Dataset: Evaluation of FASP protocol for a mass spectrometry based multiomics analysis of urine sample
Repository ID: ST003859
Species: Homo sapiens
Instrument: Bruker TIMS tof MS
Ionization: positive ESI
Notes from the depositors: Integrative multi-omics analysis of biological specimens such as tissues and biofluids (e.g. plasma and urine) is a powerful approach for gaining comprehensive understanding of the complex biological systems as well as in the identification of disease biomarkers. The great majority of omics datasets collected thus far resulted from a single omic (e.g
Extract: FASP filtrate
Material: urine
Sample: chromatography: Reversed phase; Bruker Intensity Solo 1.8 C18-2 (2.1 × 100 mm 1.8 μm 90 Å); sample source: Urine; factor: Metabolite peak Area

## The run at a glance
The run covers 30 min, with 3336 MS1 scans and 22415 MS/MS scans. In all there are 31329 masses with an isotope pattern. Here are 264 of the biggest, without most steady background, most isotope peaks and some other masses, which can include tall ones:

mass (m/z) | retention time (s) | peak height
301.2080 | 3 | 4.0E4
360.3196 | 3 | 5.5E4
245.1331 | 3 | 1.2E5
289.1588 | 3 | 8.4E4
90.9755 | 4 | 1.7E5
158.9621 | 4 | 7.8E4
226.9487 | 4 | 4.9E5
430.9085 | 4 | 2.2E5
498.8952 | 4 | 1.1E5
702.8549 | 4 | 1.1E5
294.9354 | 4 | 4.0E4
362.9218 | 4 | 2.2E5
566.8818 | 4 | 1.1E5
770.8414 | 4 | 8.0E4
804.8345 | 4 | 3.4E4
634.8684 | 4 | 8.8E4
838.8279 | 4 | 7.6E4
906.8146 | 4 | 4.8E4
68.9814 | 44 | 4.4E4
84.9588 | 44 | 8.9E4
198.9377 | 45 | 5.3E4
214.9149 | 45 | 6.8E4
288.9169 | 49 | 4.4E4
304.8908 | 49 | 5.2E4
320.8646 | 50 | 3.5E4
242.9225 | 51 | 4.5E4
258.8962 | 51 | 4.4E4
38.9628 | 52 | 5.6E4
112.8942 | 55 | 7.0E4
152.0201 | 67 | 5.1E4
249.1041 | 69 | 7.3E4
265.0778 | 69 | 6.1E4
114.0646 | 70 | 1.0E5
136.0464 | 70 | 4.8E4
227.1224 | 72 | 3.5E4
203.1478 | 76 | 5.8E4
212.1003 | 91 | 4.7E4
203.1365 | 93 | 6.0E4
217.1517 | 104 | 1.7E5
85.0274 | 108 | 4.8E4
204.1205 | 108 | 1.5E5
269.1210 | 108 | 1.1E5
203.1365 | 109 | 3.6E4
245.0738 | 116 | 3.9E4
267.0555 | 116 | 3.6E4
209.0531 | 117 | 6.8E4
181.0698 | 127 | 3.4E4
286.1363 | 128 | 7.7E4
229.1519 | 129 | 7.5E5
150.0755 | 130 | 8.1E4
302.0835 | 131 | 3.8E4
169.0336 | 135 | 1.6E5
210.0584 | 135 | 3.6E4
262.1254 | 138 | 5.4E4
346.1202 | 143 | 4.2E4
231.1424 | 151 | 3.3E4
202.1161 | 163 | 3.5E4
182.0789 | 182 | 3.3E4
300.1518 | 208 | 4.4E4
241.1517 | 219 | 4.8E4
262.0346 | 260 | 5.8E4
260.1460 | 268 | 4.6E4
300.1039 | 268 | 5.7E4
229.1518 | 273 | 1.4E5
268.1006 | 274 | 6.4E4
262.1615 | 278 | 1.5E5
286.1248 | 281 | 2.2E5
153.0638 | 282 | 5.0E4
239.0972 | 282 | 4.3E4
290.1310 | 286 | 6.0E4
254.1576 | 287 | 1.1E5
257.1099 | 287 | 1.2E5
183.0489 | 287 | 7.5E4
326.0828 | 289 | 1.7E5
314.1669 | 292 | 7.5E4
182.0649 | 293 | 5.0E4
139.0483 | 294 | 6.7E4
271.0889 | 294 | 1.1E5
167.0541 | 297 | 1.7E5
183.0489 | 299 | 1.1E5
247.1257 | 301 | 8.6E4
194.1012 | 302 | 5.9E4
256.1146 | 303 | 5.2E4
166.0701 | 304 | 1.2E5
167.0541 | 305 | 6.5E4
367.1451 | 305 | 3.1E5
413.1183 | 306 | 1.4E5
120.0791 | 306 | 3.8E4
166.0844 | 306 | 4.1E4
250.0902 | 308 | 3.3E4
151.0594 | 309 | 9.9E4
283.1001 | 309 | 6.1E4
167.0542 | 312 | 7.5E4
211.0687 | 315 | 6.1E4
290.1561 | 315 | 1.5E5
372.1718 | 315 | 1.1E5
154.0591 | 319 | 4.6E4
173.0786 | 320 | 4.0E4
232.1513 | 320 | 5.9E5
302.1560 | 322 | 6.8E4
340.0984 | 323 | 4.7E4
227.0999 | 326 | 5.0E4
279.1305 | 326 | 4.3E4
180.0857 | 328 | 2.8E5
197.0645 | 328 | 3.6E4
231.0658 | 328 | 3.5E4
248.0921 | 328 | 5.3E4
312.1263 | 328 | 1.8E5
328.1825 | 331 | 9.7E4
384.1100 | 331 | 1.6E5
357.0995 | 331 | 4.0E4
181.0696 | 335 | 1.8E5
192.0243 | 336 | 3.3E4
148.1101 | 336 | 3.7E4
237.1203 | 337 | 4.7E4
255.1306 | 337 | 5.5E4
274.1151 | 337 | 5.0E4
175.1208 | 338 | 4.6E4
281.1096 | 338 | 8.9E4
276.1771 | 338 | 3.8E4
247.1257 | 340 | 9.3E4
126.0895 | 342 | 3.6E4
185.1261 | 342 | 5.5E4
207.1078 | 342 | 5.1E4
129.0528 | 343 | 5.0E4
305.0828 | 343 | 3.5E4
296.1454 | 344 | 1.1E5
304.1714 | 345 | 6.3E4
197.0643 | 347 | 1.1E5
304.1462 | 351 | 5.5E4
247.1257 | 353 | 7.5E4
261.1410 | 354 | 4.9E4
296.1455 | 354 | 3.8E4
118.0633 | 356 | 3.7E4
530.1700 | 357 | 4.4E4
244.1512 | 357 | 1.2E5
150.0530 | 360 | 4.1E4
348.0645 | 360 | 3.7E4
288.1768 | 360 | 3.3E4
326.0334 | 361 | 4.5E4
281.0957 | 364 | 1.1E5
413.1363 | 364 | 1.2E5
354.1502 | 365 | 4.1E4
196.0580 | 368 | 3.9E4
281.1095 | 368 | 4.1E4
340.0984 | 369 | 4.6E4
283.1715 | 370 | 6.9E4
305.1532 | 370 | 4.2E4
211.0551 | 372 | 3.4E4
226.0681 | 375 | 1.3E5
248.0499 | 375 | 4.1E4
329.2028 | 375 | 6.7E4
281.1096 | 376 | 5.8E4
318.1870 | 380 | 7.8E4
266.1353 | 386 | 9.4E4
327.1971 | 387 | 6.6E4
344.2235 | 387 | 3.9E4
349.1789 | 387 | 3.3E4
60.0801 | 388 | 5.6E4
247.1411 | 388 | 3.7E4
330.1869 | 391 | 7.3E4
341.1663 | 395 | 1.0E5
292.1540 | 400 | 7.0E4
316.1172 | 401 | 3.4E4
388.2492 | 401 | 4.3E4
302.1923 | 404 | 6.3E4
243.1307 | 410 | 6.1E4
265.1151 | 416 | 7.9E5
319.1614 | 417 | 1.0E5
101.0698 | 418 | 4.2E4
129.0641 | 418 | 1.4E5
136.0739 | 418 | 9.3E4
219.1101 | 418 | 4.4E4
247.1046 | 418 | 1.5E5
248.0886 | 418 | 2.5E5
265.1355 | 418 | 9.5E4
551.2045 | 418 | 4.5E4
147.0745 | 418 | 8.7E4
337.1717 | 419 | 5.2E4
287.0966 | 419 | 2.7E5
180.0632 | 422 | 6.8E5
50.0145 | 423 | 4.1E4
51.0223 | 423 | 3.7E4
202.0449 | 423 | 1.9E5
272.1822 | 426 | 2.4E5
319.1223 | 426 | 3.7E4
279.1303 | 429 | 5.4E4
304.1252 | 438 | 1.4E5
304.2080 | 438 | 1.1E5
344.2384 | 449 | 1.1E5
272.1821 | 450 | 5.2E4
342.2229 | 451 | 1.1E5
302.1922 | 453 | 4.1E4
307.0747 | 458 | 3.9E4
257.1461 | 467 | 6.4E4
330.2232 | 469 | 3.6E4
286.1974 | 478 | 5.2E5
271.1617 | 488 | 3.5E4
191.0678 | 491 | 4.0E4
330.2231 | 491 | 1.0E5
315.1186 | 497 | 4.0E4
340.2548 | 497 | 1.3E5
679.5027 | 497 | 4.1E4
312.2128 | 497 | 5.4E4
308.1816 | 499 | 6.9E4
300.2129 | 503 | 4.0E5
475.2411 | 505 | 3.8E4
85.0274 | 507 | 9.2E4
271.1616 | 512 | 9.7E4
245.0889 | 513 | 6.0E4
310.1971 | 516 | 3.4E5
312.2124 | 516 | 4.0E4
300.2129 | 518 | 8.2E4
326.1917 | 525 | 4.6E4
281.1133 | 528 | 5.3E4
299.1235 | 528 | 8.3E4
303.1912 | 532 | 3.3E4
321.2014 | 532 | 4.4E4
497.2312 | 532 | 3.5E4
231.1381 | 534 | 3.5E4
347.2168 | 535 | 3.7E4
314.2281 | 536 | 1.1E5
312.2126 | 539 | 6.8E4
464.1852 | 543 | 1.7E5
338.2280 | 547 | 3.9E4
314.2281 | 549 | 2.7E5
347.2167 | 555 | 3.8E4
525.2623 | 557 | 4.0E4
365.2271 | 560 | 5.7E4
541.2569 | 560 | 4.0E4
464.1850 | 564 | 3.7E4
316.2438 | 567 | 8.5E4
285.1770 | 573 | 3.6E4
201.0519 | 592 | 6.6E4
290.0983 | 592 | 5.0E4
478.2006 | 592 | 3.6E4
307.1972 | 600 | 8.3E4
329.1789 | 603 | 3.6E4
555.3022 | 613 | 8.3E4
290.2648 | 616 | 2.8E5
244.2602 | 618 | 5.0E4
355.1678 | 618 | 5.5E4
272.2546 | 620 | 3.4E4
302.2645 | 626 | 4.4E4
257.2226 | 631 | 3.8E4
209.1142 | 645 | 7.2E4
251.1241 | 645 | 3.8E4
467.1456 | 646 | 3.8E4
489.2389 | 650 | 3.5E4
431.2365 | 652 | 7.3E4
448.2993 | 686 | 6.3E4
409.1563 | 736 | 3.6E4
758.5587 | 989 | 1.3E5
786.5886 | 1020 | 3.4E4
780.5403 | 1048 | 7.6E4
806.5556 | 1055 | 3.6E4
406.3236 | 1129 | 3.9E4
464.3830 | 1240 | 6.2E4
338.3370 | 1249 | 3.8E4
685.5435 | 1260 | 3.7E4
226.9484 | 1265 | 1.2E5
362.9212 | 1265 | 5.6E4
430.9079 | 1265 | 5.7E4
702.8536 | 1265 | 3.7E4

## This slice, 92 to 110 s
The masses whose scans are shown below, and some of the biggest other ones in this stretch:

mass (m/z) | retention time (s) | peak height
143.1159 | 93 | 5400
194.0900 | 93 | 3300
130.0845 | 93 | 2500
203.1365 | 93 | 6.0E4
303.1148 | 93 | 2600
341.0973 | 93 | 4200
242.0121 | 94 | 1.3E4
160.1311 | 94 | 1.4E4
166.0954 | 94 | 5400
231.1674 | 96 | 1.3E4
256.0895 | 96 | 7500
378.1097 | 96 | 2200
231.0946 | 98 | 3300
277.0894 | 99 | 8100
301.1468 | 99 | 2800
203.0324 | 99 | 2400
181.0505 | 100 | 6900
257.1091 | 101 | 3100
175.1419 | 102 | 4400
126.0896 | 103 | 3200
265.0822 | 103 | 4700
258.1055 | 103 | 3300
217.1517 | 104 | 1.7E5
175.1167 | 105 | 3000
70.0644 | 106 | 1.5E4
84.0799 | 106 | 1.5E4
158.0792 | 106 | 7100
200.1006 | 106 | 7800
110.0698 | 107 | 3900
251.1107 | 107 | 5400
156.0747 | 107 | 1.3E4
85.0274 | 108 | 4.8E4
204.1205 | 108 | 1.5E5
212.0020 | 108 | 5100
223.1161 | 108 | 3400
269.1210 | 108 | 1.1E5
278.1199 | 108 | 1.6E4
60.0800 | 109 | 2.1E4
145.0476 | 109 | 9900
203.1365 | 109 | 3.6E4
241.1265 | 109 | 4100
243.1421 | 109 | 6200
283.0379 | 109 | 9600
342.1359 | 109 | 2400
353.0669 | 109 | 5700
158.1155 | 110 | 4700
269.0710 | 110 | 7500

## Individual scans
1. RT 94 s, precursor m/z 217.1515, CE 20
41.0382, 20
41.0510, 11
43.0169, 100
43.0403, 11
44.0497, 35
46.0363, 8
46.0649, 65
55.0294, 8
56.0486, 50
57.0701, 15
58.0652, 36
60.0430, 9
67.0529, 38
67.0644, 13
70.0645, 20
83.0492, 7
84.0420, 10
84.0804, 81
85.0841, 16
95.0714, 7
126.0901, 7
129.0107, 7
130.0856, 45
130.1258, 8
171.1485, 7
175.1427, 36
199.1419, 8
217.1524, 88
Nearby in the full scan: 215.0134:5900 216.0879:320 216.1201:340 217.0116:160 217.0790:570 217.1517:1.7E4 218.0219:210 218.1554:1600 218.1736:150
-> [M+H]+ of C10H20N2O3; best candidate, uncertain: N2-acetyl,N6,N6-dimethyllysine, CC(=O)NC(CCCCN(C)C)C(=O)O. Estimated probability 0.70. Class: Carboxylic acids and derivatives.
Candidates for C10H20N2O3 [M+H]+, with the chance of each: N2-acetyl,N6,N6-dimethyllysine, CC(=O)NC(CCCCN(C)C)C(=O)O 0.70; not listed 0.30
Peaks: 41.0382 = C3H5+; 43.0169 = C2H3O+; 44.0497 = C2H6N+; 46.0649 = C2H8N+; 55.0294 = C2H3N2+; 56.0486 = C3H6N+; 57.0701 = C4H9+; 58.0652 = C3H8N+; 60.0430 = C2H6NO+; 67.0529 = C5H7+; 70.0645 = C4H8N+; 83.0492 = C5H7O+; 84.0804 = C5H10N+; 126.0901 = C7H12NO+ (C3H9NO2 lost); 130.0856 = C6H12NO2+ (C4H9NO lost); 171.1485 = C9H19N2O+ (CH2O2 lost); 175.1427 = C8H19N2O2+ (C2H2O lost); 199.1419 = C10H19N2O2+ (H2O lost); 217.1524 = C10H21N2O3+ precursor

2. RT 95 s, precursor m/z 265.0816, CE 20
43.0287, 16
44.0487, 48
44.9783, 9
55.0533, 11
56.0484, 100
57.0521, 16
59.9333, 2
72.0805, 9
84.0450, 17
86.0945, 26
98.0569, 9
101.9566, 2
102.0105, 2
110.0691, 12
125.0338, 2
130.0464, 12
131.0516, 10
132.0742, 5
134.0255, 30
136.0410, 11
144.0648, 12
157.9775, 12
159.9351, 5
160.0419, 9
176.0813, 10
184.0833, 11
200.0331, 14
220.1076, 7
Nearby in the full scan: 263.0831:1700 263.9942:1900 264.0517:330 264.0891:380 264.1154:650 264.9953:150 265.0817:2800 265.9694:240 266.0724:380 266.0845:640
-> Precursor loses C5H7NO3 to 136.0410. Low-mass fragments fit 86.0945 C5H12N+, 84.0450 C4H6NO+, 72.0805 C4H10N+, 56.0484 C3H6N+, 55.0533 C4H7+, 44.0487 C2H6N+. Often a marker: 86.0945 (leucine or isoleucine immonium), 84.0450 (glutamate or glutamine fragment); isomers are possible.

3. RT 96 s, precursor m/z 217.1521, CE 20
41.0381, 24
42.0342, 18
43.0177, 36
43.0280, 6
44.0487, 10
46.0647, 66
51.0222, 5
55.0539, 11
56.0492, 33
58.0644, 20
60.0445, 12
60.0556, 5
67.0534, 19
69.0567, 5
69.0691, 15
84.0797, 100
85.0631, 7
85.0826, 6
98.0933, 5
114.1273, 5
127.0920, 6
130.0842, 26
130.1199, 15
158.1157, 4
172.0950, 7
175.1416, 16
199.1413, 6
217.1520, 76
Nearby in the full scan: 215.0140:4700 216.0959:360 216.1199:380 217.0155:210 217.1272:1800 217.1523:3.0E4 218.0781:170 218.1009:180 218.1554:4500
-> [M+H]+ of C10H20N2O3; best candidate, uncertain: N2-acetyl,N6,N6-dimethyllysine, CC(=O)NC(CCCCN(C)C)C(=O)O. Estimated probability 0.70. Class: Carboxylic acids and derivatives.
Candidates for C10H20N2O3 [M+H]+, with the chance of each: N2-acetyl,N6,N6-dimethyllysine, CC(=O)NC(CCCCN(C)C)C(=O)O 0.70; not listed 0.30
Peaks: 41.0381 = C3H5+; 42.0342 = C2H4N+; 43.0177 = C2H3O+; 44.0487 = C2H6N+; 46.0647 = C2H8N+; 51.0222 = C4H3+; 55.0539 = C4H7+; 56.0492 = C3H6N+; 58.0644 = C3H8N+; 60.0445 = C2H6NO+; 67.0534 = C5H7+; 69.0691 = C5H9+; 84.0797 = C5H10N+; 85.0631 = C5H9O+; 114.1273 = C7H16N+; 130.0842 = C6H12NO2+ (C4H9NO lost); 172.0950 = C8H14NO3+ (C2H7N lost); 175.1416 = C8H19N2O2+ (C2H2O lost); 199.1413 = C10H19N2O2+ (H2O lost); 217.1520 = C10H21N2O3+ precursor

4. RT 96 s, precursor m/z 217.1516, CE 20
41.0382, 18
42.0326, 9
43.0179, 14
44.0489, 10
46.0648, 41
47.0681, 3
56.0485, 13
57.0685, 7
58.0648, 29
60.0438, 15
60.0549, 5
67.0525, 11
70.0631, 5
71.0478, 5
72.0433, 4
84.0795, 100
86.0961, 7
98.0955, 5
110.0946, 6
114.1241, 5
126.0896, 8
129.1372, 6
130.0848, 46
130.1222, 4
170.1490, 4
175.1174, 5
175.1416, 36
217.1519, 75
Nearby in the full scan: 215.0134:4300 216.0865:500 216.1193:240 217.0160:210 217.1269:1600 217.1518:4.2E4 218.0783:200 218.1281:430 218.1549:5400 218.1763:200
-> [M+H]+ of C10H20N2O3; best candidate, uncertain: N2-acetyl,N6,N6-dimethyllysine, CC(=O)NC(CCCCN(C)C)C(=O)O. Estimated probability 0.70. Class: Carboxylic acids and derivatives.
Candidates for C10H20N2O3 [M+H]+, with the chance of each: N2-acetyl,N6,N6-dimethyllysine, CC(=O)NC(CCCCN(C)C)C(=O)O 0.70; not listed 0.30
Peaks: 41.0382 = C3H5+; 42.0326 = C2H4N+; 43.0179 = C2H3O+; 44.0489 = C2H6N+; 46.0648 = C2H8N+; 56.0485 = C3H6N+; 57.0685 = C4H9+; 58.0648 = C3H8N+; 60.0438 = C2H6NO+; 67.0525 = C5H7+; 70.0631 = C4H8N+; 71.0478 = C4H7O+; 72.0433 = C3H6NO+; 84.0795 = C5H10N+; 86.0961 = C5H12N+; 98.0955 = C6H12N+; 110.0946 = C7H12N+; 126.0896 = C7H12NO+ (C3H9NO2 lost); 129.1372 = C7H17N2+ (C3H4O3 lost); 130.0848 = C6H12NO2+ (C4H9NO lost); 175.1416 = C8H19N2O2+ (C2H2O lost); 217.1519 = C10H21N2O3+ precursor

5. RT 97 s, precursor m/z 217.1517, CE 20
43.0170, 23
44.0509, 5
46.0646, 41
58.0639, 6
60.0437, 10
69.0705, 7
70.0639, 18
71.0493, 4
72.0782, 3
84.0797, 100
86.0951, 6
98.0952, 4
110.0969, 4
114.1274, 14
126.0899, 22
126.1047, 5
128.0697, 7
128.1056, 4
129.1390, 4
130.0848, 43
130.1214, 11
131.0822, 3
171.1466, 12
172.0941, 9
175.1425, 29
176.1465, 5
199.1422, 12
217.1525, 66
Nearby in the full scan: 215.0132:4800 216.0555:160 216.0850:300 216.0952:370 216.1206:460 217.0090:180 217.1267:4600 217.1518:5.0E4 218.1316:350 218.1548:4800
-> [M+H]+ of C10H20N2O3, probably N2-acetyl,N6,N6-dimethyllysine, CC(=O)NC(CCCCN(C)C)C(=O)O. Estimated probability 0.71. Class: Carboxylic acids and derivatives.
Candidates for C10H20N2O3 [M+H]+, with the chance of each: N2-acetyl,N6,N6-dimethyllysine, CC(=O)NC(CCCCN(C)C)C(=O)O 0.71; not listed 0.29
Peaks: 43.0170 = C2H3O+; 44.0509 = C2H6N+; 46.0646 = C2H8N+; 58.0639 = C3H8N+ dimethyliminium; 60.0437 = C2H6NO+; 69.0705 = C5H9+; 70.0639 = C4H8N+; 84.0797 = C5H10N+; 86.0951 = C5H12N+ (piece *CCCN(C)C); 98.0952 = C6H12N+; 114.1274 = C7H16N+; 126.0899 = C7H12NO+ (C3H9NO2 lost); 128.0697 = C6H10NO2+ (C4H11NO lost); 130.0848 = C6H12NO2+ (C4H9NO lost); 130.1214 = C7H16NO+ (C3H5NO2 lost); 171.1466 = C9H19N2O+ (CH2O2 lost); 172.0941 = C8H14NO3+ (C2H7N lost); 175.1425 = C8H19N2O2+ (C2H2O lost); 199.1422 = C10H19N2O2+ (H2O lost); 217.1525 = C10H21N2O3+ precursor

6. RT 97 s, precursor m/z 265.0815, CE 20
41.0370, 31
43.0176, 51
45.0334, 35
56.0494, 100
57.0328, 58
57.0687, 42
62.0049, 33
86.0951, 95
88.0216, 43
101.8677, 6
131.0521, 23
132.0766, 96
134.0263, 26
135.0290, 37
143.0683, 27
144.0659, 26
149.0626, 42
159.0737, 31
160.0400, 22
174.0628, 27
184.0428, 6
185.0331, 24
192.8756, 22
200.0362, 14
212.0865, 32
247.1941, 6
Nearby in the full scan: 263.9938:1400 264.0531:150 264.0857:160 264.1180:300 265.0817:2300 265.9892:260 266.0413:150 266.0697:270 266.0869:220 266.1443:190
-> Precursor loses C8H13NO5 to 62.0049. Low-mass fragments fit 86.0951 C5H12N+, 57.0687 C4H9+, 57.0328 C3H5O+, 56.0494 C3H6N+, 45.0334 C2H5O+, 43.0176 C2H3O+, 41.0370 C3H5+. Often a marker: 86.0951 (leucine or isoleucine immonium); isomers are possible.

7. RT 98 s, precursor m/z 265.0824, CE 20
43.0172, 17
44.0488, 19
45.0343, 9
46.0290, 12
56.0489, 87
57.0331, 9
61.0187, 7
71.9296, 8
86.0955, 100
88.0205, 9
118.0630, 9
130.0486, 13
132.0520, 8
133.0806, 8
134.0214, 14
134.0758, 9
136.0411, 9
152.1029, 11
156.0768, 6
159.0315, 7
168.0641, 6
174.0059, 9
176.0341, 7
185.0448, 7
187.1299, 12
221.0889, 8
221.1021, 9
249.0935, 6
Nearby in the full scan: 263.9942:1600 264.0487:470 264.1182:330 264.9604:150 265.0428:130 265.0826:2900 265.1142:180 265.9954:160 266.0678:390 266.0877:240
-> Low-mass fragments fit 86.0955 C5H12N+, 57.0331 C3H5O+, 56.0489 C3H6N+, 45.0343 C2H5O+, 44.0488 C2H6N+, 43.0172 C2H3O+. Often a marker: 86.0955 (leucine or isoleucine immonium); isomers are possible. Ranked ion formulas (unconfirmed): C9H17N2O5S+ 0.17.

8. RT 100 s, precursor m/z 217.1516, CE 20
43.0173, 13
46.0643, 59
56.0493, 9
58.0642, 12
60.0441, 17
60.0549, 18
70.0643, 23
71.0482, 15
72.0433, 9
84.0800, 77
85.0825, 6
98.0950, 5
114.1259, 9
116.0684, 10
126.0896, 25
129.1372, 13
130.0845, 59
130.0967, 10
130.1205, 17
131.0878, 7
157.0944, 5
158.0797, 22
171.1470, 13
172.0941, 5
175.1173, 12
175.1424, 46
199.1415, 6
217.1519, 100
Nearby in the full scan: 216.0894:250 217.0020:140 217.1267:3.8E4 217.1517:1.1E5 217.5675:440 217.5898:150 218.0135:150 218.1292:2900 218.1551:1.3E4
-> [M+H]+ of C10H20N2O3, probably N2-acetyl,N6,N6-dimethyllysine, CC(=O)NC(CCCCN(C)C)C(=O)O. Estimated probability 0.72. Class: Carboxylic acids and derivatives.
Candidates for C10H20N2O3 [M+H]+, with the chance of each: N2-acetyl,N6,N6-dimethyllysine, CC(=O)NC(CCCCN(C)C)C(=O)O 0.72; not listed 0.28
Peaks: 43.0173 = C2H3O+; 46.0643 = C2H8N+; 56.0493 = C3H6N+; 58.0642 = C3H8N+ dimethyliminium; 60.0441 = C2H6NO+; 70.0643 = C4H8N+; 71.0482 = C4H7O+; 72.0433 = C3H6NO+; 84.0800 = C5H10N+; 98.0950 = C6H12N+; 114.1259 = C7H16N+; 116.0684 = C5H10NO2+; 126.0896 = C7H12NO+ (C3H9NO2 lost); 129.1372 = C7H17N2+ (C3H4O3 lost); 130.0845 = C6H12NO2+ (C4H9NO lost); 130.1205 = C7H16NO+ (C3H5NO2 lost); 158.0797 = C7H12NO3+ (piece *CCCC(NC(C)=O)C(=O)O); 171.1470 = C9H19N2O+ (CH2O2 lost); 172.0941 = C8H14NO3+ (C2H7N lost); 175.1424 = C8H19N2O2+ (C2H2O lost); 199.1415 = C10H19N2O2+ (H2O lost); 217.1519 = C10H21N2O3+ precursor

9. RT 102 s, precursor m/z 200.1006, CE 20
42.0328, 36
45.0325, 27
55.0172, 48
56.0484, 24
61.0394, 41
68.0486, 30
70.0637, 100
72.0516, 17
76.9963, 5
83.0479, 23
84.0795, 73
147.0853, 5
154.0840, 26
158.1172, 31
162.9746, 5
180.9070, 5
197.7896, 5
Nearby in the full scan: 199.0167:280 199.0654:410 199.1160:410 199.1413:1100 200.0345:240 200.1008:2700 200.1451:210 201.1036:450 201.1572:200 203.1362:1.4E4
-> Ion formula probably C8H14N3O3+. A better scan would help confirm this. Estimated probability 0.68.
Candidates for C8H15N3O4 [M+H-H2O]+, with the chance of each: Acetylcitrulline, CC(=O)NC(CCCNC(N)=O)C(=O)O 0.19; not listed 0.81
Peaks: 42.0328 = C2H4N+; 45.0325 = C2H5O+; 55.0172 = C3H3O+; 56.0484 = C3H6N+; 68.0486 = C4H6N+; 70.0637 = C4H8N+; 83.0479 = C5H7O+; 84.0795 = C5H10N+

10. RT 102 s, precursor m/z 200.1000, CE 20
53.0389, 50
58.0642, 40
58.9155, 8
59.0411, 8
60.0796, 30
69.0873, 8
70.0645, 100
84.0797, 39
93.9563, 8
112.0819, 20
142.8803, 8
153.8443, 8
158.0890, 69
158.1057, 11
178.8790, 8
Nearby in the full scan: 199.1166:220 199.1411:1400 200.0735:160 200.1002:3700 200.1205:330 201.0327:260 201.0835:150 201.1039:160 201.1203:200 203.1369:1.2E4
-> [M+H-H2O]+ of C8H15N3O4; a weak lead is Acetylcitrulline, CC(=O)NC(CCCNC(N)=O)C(=O)O or something close to it. Estimated probability 0.56. Class: Carboxylic acids and derivatives. A better scan would help confirm this.
Candidates for C8H15N3O4 [M+H-H2O]+, with the chance of each: Acetylcitrulline, CC(=O)NC(CCCNC(N)=O)C(=O)O 0.36; not listed 0.64
Peaks: 53.0389 = C4H5+; 58.0642 = C3H8N+; 60.0796 = C3H10N+; 70.0645 = C4H8N+; 84.0797 = C5H10N+

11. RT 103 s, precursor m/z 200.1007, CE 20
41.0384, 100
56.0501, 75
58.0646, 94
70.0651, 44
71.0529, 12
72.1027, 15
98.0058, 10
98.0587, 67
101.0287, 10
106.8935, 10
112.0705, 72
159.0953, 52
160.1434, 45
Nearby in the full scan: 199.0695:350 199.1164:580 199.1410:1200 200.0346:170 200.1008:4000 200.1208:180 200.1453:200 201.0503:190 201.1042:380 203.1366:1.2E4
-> Ion formula probably C8H14N3O3+. Estimated probability 0.64.
Candidates for C8H13N3O3 [M+H]+, with the chance of each: NN1CC(CN2C=COCC2)OC1=O (in silico) 0.10; not listed 0.90
Peaks: 41.0384 = C3H5+; 56.0501 = C3H6N+; 58.0646 = C3H8N+; 70.0651 = C4H8N+; 98.0587 = C5H8NO+

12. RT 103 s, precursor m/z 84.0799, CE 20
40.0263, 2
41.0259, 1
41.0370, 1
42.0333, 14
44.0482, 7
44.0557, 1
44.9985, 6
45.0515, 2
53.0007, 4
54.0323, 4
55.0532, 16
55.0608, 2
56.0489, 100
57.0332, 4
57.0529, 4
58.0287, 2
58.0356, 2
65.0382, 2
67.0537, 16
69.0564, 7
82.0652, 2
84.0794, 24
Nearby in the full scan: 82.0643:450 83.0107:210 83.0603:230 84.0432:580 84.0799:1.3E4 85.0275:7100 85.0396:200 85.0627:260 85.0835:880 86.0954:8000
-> Elutes with scan 5, whose fragments include this mass, so it may be a piece broken off in the ion source. From this scan alone: Composition C5H10N+; not identified further. Possibly formed in the source. Estimated probability 1.00.
Peaks: 42.0333 = C2H4N+ (C3H6 lost); 44.0482 = C2H6N+ (C3H4 lost); 55.0532 = C4H7+ (CH3N lost); 56.0489 = C3H6N+ (C2H4 lost); 67.0537 = C5H7+ (NH3 lost); 84.0794 = C5H10N+ precursor

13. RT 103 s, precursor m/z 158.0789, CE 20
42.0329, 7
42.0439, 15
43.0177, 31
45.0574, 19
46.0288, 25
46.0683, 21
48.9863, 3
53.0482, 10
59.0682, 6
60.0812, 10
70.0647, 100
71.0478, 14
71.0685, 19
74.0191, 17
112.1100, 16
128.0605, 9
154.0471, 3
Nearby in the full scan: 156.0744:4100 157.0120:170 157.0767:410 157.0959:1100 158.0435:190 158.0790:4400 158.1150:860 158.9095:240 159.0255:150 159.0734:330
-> Comes out with scan 8, which has this ion among its fragments, so it may be a piece broken off in the ion source. Going by this scan only: [M+H]+ of C7H11NO3; best candidate, uncertain: N-acetylproline, CC(=O)N1CCCC1C(=O)O. Estimated probability 0.61. Class: Carboxylic acids and derivatives. A better scan would help confirm this.
Candidates for C7H11NO3 [M+H]+, with the chance of each: N-acetylproline, CC(=O)N1CCCC1C(=O)O 0.61; not listed 0.39
Peaks: 42.0329 = C2H4N+; 43.0177 = C2H3O+; 46.0288 = CH4NO+; 60.0812 = C3H10N+ (C4H2O3 lost); 70.0647 = C4H8N+ (C3H4O3 lost); 71.0478 = C4H7O+ (C3H5NO2 lost)

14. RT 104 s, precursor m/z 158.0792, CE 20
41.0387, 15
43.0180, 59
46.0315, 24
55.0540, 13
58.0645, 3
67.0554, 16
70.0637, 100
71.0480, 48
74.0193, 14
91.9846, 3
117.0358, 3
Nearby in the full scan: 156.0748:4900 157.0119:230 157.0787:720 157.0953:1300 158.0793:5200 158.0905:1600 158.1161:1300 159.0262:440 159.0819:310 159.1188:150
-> Comes out with scan 8, whose fragments include this mass, so it may be a piece broken off in the ion source. Going by this scan only: Composition C7H12NO3+; not identified further. A better scan would help confirm this. Estimated probability 0.98.
Candidates for C7H11NO3 [M+H]+, with the chance of each: N-acetylproline, CC(=O)N1CCCC1C(=O)O 0.15; not listed 0.85
Peaks: 41.0387 = C3H5+; 43.0180 = C2H3O+; 55.0540 = C4H7+; 67.0554 = C5H7+ (C2H5NO3 lost); 70.0637 = C4H8N+ (C3H4O3 lost); 71.0480 = C4H7O+ (C3H5NO2 lost)

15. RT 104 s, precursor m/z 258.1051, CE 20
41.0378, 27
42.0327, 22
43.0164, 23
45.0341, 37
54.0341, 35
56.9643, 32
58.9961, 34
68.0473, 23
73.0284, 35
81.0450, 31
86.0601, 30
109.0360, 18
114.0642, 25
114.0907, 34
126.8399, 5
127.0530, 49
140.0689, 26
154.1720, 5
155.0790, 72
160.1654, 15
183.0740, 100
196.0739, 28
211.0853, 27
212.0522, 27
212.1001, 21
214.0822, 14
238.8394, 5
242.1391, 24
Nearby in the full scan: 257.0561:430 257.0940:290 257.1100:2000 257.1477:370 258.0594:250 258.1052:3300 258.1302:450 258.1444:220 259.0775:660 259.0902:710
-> Precursor loses CH2O2 to 212.1001, C2H5NO2 to 183.0740. Low-mass fragments fit 86.0601 C4H8NO+, 81.0450 C4H5N2+, 73.0284 C3H5O2+, 54.0341 C3H4N+, 45.0341 C2H5O+, 43.0164 C2H3O+, 42.0327 C2H4N+, 41.0378 C3H5+. Ranked ion formulas (unconfirmed): C10H16N3O5+ 0.34.

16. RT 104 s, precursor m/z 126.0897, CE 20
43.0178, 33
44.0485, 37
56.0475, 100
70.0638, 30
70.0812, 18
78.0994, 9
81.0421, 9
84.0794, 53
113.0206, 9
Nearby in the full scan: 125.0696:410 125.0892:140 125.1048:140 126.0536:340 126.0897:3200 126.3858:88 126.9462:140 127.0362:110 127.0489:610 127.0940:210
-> Comes out with scan 5, whose fragments include this mass, so it may be a piece formed before the scan. Without that clue: Composition C7H12NO+; not identified further. A better scan would help confirm this. Estimated probability 0.93.
Peaks: 43.0178 = C2H3O+ (C5H9N lost); 44.0485 = C2H6N+ (C5H6O lost); 56.0475 = C3H6N+ (C4H6O lost); 70.0638 = C4H8N+ (C3H4O lost); 84.0794 = C5H10N+ (C2H2O lost)

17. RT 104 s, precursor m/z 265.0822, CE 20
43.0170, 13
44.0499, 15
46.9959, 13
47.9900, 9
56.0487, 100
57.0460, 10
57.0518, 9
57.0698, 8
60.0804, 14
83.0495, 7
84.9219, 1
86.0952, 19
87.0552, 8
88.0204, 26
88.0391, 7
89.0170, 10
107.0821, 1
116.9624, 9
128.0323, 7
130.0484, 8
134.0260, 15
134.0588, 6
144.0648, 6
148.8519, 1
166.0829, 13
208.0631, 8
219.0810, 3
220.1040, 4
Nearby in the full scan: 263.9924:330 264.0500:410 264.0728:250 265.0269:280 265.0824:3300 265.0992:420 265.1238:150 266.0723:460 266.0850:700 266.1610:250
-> Low-mass fragments fit 88.0391 C3H6NO2+, 87.0552 C3H7N2O+, 86.0952 C5H12N+, 60.0804 C3H10N+, 57.0698 C4H9+, 57.0460 C2H5N2+, 56.0487 C3H6N+, 44.0499 C2H6N+, 43.0170 C2H3O+. Often a marker: 86.0952 (leucine or isoleucine immonium); isomers are possible. Ranked ion formulas (unconfirmed): C9H17N2O5S+ 0.20.

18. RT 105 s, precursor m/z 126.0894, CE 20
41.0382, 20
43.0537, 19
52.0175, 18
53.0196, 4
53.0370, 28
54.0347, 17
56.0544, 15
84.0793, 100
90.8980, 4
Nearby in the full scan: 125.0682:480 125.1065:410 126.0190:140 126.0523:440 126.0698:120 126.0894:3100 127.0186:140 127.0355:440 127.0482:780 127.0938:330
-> Appears at about the same time as scan 5, which has this ion among its fragments, so it may be a piece broken off in the ion source. Going by this scan only: Ion formula probably C7H12NO+. A better scan would help confirm this. Estimated probability 0.72.
Candidates for C7H11NO [M+H]+, with the chance of each: 2-Ethyl-4,5-dimethyloxazole, CCc1nc(C)c(C)o1 0.10; not listed 0.90
Peaks: 41.0382 = C3H5+ (C4H7NO lost); 43.0537 = C3H7+ (C4H5NO lost); 52.0175 = C3H2N+ (C4H10O lost); 53.0370 = C4H5+ (C3H7NO lost); 54.0347 = C3H4N+ (C4H8O lost); 84.0793 = C5H10N+ (C2H2O lost)

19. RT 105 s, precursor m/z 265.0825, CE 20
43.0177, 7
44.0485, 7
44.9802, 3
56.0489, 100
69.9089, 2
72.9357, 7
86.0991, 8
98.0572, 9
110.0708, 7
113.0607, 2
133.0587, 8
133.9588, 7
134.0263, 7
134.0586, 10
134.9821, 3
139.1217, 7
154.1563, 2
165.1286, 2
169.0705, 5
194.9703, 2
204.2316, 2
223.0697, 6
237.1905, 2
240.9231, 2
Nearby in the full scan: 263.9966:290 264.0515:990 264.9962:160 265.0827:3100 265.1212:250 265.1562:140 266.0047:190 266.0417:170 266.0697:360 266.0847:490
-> Low-mass fragments fit 56.0489 C3H6N+, 44.0485 C2H6N+, 43.0177 C2H3O+. Ranked ion formulas (unconfirmed): C9H17N2O5S+ 0.09.

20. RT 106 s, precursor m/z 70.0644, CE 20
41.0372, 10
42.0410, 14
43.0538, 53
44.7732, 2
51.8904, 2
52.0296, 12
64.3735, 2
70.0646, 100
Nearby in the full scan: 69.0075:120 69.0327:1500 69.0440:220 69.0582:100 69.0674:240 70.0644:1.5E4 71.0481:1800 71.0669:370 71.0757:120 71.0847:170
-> Ion formula probably C4H8N+. Estimated probability 0.81.
Peaks: 41.0372 = C3H5+ (CH3N lost); 43.0538 = C3H7+ (HCN lost); 70.0646 = C4H8N+ precursor

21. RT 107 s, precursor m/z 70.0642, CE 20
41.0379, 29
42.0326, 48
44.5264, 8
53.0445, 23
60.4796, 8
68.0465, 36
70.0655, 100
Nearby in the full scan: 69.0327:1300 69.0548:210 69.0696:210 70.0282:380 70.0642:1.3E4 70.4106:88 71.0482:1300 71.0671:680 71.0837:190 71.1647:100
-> Ion C4H8N+, likely [M+H]+ of C4H7N; structure open. A better scan would help confirm this. Estimated probability 0.87.
Candidates for C4H7N [M+H]+, with the chance of each: 1-Pyrroline, C1=NCCC1 0.14; 1-vinylaziridine, C=CN1CC1 0.04; 2-methylcyclopropan-1-imine, CC1CC1=N 0.03; not listed 0.79
Peaks: 41.0379 = C3H5+ (CH3N lost); 42.0326 = C2H4N+ (C2H4 lost); 70.0655 = C4H8N+ precursor

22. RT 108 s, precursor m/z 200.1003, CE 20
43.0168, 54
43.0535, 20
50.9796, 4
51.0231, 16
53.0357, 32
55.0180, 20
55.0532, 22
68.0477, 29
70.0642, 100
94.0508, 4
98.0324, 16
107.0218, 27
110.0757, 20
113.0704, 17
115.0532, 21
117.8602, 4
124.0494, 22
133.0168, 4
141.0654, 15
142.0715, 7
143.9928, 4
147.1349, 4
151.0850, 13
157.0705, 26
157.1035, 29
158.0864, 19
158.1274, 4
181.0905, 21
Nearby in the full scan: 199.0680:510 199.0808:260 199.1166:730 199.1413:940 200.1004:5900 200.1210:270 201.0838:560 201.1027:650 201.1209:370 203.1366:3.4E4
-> [M+H-H2O]+ of C8H15N3O4; a weak lead is Acetylcitrulline, CC(=O)NC(CCCNC(N)=O)C(=O)O or something close to it. Estimated probability 0.55. Class: Carboxylic acids and derivatives. A better scan would help confirm this.
Candidates for C8H15N3O4 [M+H-H2O]+, with the chance of each: Acetylcitrulline, CC(=O)NC(CCCNC(N)=O)C(=O)O 0.36; not listed 0.64
Peaks: 43.0168 = C2H3O+; 43.0535 = C3H7+; 51.0231 = C4H3+; 55.0180 = C3H3O+; 55.0532 = C4H7+; 68.0477 = C4H6N+; 70.0642 = C4H8N+; 94.0508 = C2H8NO3+; 107.0218 = C5H3N2O+; 113.0704 = C5H9N2O+ (C3H5NO2 lost); 124.0494 = C5H6N3O+ (C3H8O2 lost); 141.0654 = C6H9N2O2+ (C2H5NO lost)

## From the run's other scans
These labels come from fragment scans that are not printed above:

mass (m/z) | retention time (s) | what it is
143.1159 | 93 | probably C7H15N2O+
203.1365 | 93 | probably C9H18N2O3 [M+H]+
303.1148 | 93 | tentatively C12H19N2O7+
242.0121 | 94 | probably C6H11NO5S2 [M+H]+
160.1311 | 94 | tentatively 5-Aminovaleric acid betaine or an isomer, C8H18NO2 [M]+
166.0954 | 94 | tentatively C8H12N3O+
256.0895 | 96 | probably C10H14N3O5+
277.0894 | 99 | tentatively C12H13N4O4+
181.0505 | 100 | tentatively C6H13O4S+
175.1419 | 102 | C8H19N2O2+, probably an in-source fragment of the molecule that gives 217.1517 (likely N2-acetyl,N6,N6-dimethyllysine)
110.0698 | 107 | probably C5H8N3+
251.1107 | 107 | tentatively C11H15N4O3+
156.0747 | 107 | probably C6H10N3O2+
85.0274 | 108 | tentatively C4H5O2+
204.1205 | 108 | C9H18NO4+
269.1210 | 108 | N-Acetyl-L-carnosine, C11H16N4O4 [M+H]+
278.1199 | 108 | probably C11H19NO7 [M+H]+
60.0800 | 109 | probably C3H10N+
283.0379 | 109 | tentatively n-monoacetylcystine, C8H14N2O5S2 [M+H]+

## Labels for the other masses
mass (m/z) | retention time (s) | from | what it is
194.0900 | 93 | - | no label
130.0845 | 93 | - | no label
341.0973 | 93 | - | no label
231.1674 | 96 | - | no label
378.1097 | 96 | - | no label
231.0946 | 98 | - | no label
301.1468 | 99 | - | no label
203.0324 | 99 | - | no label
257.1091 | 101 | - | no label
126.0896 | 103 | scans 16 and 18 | probably C7H12NO+
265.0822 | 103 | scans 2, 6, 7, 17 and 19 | no label
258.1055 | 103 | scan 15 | no label
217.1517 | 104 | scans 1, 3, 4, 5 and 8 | likely N2-acetyl,N6,N6-dimethyllysine, C10H20N2O3 [M+H]+
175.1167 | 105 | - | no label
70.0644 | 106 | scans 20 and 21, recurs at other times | probably C4H7N [M+H]+ (perhaps background, or a peak's tail)
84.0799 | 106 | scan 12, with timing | C5H10N+, probably an in-source fragment of the molecule that gives 217.1517 (likely N2-acetyl,N6,N6-dimethyllysine)
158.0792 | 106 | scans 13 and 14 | tentatively N-acetylproline, C7H11NO3 [M+H]+
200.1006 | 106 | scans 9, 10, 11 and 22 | tentatively Acetylcitrulline or an isomer, C8H15N3O4 [M+H-H2O]+
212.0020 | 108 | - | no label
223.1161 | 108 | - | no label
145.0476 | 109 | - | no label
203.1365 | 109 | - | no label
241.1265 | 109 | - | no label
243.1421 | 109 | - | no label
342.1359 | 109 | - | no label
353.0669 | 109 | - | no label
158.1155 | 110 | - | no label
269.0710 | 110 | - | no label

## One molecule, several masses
- At 104 s, 3 masses probably come from one molecule, likely N2-acetyl,N6,N6-dimethyllysine (C10H20N2O3): 217.1517 [M+H]+, 84.0799 fragment and 175.1419 fragment.